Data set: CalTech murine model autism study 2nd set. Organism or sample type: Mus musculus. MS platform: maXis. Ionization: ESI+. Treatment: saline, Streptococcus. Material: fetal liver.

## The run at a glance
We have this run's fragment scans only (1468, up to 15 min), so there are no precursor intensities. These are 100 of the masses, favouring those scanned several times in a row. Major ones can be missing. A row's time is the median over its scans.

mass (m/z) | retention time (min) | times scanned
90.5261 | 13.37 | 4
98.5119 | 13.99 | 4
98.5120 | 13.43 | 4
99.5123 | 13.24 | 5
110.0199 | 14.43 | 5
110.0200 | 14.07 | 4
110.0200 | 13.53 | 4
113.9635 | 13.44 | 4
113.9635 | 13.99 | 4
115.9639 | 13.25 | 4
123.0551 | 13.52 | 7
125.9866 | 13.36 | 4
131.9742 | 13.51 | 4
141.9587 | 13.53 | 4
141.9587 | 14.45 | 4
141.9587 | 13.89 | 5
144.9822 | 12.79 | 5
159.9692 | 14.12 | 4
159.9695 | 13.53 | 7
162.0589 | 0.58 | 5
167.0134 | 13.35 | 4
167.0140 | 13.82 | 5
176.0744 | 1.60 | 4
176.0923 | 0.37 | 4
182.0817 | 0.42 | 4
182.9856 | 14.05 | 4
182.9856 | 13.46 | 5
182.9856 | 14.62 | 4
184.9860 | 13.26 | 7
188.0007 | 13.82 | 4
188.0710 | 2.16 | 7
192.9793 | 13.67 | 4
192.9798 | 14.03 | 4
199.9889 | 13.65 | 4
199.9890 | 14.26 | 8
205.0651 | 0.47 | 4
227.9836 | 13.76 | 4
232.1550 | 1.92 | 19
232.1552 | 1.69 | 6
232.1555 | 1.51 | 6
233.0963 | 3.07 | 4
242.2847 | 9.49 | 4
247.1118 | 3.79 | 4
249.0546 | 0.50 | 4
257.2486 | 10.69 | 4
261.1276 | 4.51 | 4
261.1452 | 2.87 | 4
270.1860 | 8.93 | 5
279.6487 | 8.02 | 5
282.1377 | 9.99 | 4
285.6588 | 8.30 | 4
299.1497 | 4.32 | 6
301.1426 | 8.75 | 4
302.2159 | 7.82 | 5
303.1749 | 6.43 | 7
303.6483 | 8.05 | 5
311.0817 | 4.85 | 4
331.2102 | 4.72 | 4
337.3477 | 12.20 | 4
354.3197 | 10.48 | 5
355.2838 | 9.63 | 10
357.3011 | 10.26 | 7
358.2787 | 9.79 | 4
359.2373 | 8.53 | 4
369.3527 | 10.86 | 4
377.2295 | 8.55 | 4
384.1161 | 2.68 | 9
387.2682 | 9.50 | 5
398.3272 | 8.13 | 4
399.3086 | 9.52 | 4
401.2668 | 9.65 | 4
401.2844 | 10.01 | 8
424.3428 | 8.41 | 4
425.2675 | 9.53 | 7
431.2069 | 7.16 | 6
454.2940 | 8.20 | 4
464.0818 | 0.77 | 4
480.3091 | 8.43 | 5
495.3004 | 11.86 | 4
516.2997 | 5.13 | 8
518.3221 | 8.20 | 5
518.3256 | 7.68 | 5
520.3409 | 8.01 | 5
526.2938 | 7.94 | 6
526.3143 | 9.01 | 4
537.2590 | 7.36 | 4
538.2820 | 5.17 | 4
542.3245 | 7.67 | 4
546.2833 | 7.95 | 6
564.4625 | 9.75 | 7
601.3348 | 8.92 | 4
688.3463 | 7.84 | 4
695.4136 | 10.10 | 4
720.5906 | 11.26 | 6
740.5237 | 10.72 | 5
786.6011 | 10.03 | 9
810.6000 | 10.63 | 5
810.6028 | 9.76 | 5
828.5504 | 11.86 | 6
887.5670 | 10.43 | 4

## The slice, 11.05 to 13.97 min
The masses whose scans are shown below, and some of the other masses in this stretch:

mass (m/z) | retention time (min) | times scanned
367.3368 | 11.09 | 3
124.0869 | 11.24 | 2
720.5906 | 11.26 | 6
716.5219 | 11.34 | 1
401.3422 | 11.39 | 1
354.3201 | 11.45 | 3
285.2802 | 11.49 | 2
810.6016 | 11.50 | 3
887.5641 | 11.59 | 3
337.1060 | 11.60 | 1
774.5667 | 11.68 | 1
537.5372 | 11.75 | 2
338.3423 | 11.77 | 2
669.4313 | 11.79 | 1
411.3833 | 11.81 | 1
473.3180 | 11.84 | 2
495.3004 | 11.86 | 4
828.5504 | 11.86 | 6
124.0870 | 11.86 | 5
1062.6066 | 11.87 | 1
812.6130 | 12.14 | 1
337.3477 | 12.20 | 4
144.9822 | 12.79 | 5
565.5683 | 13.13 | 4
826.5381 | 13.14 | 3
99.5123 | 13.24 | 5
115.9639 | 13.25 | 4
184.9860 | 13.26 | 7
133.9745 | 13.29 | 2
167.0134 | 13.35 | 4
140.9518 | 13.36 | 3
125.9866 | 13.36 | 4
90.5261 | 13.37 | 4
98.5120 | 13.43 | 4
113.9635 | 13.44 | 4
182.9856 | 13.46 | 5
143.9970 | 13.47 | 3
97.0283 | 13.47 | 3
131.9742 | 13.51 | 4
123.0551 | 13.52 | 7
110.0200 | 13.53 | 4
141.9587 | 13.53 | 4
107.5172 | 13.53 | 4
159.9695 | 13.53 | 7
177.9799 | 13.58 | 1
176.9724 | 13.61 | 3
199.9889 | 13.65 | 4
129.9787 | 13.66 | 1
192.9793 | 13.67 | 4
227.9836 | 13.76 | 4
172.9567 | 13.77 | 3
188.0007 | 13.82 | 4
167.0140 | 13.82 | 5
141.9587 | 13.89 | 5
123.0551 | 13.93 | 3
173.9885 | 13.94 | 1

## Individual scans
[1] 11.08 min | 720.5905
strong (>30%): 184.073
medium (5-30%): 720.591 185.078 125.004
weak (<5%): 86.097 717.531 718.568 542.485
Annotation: Lipid: PC O-32:0 (C40H82NO7P, [M+H]+). Sum composition; the individual chains are not resolved.
Peak assignments: 86.097 = C5H12N+ | 184.073 = C5H15NO4P+ | 720.591 = C40H83NO7P+ precursor

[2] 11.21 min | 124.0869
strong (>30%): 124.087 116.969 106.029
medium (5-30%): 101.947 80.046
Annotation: The ion is C6H10N3+. This scan alone may not settle the call.

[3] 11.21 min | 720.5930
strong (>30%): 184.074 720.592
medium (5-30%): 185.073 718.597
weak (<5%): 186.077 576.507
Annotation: Level 3: PC O-32:0 | C40H82NO7P | [M+H]+. Sum composition; the individual chains are not resolved.
Peak assignments: 184.074 = C5H15NO4P+ | 720.592 = C40H83NO7P+ precursor

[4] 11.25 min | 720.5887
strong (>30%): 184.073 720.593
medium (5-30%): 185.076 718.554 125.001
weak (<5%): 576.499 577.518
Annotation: Level 3: PC O-32:0 | C40H82NO7P | [M+H]+.
Peak assignments: 125.001 = C2H6O4P+ | 184.073 = C5H15NO4P+ | 720.593 = C40H83NO7P+ precursor

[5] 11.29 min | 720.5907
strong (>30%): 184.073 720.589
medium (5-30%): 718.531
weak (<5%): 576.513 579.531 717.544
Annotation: Level 3: PC O-32:0 | C40H82NO7P | [M+H]+. Sum composition; the individual chains are not resolved.
Peak assignments: 184.073 = C5H15NO4P+ | 576.513 = C33H71NO4P+ loss of C7H12O3 | 720.589 = C40H83NO7P+ precursor

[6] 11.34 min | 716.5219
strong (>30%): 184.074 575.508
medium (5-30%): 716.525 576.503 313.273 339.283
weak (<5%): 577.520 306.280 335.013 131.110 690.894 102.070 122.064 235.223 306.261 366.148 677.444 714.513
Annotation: The ion is C39H75NO8P+. This scan alone may not settle the call.
Peak assignments: 184.074 = C5H15NO4P+ | 306.280 = C20H36NO+ | 313.273 = C19H37O3+ | 577.520 = C37H69O4+ loss of C2H6NO4P | 716.525 = C39H75NO8P+ precursor

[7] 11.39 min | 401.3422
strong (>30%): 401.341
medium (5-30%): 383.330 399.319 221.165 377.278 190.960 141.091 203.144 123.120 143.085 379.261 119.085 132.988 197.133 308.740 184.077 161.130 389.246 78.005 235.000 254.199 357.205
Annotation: Precursor loses H2O to 383.330. By mass alone: 143.085 C11H11+, 119.085 C9H11+. No confident formula. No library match.

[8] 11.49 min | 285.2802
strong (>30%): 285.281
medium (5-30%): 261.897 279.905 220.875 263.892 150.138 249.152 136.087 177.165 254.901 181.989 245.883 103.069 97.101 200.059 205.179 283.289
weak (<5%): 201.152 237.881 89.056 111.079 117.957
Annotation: By mass alone: 97.101 C7H13+. No confident formula. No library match.

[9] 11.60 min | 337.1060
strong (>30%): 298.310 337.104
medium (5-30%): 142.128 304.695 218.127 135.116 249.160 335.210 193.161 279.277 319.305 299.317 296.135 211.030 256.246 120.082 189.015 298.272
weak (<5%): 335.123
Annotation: By mass alone: 135.116 C10H15+, 120.082 C8H10N+. No confident formula. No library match.

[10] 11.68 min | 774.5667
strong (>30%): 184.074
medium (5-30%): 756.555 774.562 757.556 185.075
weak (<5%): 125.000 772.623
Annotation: Ion C42H81NO9P+, likely [M+H]+ of C42H80NO9P; structure open.
Peak assignments: 125.000 = C2H6O4P+ | 184.074 = C5H15NO4P+ | 756.555 = C42H79NO8P+ loss of H2O | 774.562 = C42H81NO9P+ precursor

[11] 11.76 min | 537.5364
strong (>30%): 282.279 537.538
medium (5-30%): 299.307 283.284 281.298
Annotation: Ion C34H69N2O2+, likely [M+H]+ of C34H68N2O2; structure open. This scan alone may not settle the call.
Candidates for C34H68N2O2 [M+H]+, with the chance of each: N-[2-(hexadecanoylamino)ethyl]hexadecanamide, CCCCCCCCCCCCCCCC(=O)NCCNC(=O)CCCCCCCCCCCCCCC 0.26 | 2-hexyl-N-[2-(2-hexyldecanoylamino)ethyl]decanamide, CCCCCCCCC(CCCCCC)C(=O)NCCNC(=O)C(CCCCCC)CCCCCCCC 0.04 | not listed 0.70
Peak assignments: 282.279 = C18H36NO+ | 299.307 = C18H39N2O+ | 537.538 = C34H69N2O2+ precursor

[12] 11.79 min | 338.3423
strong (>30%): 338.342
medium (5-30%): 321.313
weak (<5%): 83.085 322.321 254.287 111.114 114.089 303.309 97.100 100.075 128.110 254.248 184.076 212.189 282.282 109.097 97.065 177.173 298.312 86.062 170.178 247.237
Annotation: The ion is C22H44NO+.

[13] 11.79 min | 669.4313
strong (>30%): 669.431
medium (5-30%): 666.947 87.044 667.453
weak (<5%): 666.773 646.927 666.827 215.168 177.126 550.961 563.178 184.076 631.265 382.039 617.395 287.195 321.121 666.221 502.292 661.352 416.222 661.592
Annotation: By mass alone: 87.044 C4H7O2+. No confident formula. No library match.

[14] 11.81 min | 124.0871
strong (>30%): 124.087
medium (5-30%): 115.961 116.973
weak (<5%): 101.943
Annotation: Likely inorganic or metal-containing ion.

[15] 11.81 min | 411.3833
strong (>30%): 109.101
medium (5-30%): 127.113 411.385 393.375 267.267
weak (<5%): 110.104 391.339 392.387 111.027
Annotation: Ion formula probably C26H51O3+. This scan alone may not settle the call.
Peak assignments: 109.101 = C8H13+ | 267.267 = C18H35O+ loss of C8H16O2 | 393.375 = C26H49O2+ loss of H2O | 411.385 = C26H51O3+ precursor

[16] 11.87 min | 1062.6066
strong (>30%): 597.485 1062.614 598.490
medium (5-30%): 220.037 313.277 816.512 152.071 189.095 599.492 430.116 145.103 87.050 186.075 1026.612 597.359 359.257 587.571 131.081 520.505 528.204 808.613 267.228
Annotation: By mass alone: 152.071 C8H10NO2+, 131.081 C5H11N2O2+. No confident formula. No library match.

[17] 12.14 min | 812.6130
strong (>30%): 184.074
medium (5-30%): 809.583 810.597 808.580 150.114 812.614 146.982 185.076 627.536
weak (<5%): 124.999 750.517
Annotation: Ion C46H87NO8P+, likely [M+H]+ of C46H86NO8P; structure open. This scan alone may not settle the call.
Peak assignments: 184.074 = C5H15NO4P+ | 627.536 = C41H71O4+ | 812.614 = C46H87NO8P+ precursor

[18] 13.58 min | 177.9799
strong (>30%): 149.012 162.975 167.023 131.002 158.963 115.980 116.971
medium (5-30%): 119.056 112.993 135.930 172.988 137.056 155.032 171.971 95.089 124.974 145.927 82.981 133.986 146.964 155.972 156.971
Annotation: Likely inorganic or metal-containing ion.

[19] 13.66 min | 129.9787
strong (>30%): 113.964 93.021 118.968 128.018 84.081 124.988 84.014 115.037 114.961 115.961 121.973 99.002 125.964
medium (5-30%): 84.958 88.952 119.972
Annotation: Likely inorganic or metal-containing ion.

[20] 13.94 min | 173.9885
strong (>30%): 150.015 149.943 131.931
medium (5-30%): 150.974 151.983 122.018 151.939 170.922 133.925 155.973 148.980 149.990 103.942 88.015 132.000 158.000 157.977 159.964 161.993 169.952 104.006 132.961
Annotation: Likely inorganic or metal-containing ion.

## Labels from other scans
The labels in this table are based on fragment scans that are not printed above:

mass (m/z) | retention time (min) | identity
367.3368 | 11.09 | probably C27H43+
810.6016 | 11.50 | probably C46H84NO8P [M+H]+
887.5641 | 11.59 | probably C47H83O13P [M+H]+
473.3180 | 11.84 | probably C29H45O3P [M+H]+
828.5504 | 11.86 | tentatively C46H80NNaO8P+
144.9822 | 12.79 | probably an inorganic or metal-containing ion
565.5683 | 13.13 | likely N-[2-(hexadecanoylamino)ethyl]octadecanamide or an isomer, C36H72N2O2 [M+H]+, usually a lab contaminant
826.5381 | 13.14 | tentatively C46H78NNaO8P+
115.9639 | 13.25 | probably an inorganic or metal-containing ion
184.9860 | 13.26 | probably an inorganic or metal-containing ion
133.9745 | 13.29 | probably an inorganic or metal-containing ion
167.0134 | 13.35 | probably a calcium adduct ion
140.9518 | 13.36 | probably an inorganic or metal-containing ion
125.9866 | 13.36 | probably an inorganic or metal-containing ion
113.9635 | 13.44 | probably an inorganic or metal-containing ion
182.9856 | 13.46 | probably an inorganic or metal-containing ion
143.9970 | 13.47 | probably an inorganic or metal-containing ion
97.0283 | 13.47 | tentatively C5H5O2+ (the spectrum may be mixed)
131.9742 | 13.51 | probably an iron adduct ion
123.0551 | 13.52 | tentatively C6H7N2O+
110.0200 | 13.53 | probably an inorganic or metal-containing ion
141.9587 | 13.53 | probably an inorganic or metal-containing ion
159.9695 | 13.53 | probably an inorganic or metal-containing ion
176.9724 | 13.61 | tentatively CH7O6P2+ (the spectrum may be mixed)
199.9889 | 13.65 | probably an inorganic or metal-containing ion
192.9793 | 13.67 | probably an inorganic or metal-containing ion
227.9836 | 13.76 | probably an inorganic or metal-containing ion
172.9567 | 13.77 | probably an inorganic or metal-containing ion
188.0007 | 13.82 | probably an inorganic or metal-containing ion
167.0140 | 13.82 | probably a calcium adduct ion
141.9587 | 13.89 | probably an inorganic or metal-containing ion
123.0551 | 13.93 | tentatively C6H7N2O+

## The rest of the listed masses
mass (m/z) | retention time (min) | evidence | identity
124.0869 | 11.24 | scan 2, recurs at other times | probably C6H10N3+ (perhaps background, or a peak's tail)
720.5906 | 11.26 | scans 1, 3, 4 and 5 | PC O-32:0, C40H82NO7P [M+H]+
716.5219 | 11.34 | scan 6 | probably C39H75NO8P+
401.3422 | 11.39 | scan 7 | unknown
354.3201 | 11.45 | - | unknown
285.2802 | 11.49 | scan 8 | unknown
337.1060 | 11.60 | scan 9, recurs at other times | unknown (perhaps background, or a peak's tail)
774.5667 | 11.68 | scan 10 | probably C42H80NO9P [M+H]+
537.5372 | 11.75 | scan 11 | probably C34H68N2O2 [M+H]+
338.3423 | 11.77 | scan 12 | probably C22H44NO+
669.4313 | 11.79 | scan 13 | unknown
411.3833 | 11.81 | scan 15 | tentatively C26H51O3+
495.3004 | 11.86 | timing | probably [M+Na]+ of the molecule that gives 473.3180 (C29H45O3P)
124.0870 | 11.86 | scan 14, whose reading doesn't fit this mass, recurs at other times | unknown (perhaps background, or a peak's tail)
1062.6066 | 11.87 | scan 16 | unknown
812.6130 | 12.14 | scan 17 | probably C46H86NO8P [M+H]+
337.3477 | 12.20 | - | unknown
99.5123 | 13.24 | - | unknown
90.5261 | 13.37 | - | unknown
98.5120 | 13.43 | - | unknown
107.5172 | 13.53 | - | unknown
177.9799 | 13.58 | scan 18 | probably an inorganic or metal-containing ion
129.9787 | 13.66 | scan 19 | probably an inorganic or metal-containing ion
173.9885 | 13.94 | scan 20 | probably an inorganic or metal-containing ion

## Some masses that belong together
- At 11.84 min, 2 masses probably come from one molecule, C29H45O3P: 473.3180 [M+H]+ and 495.3004 [M+Na]+.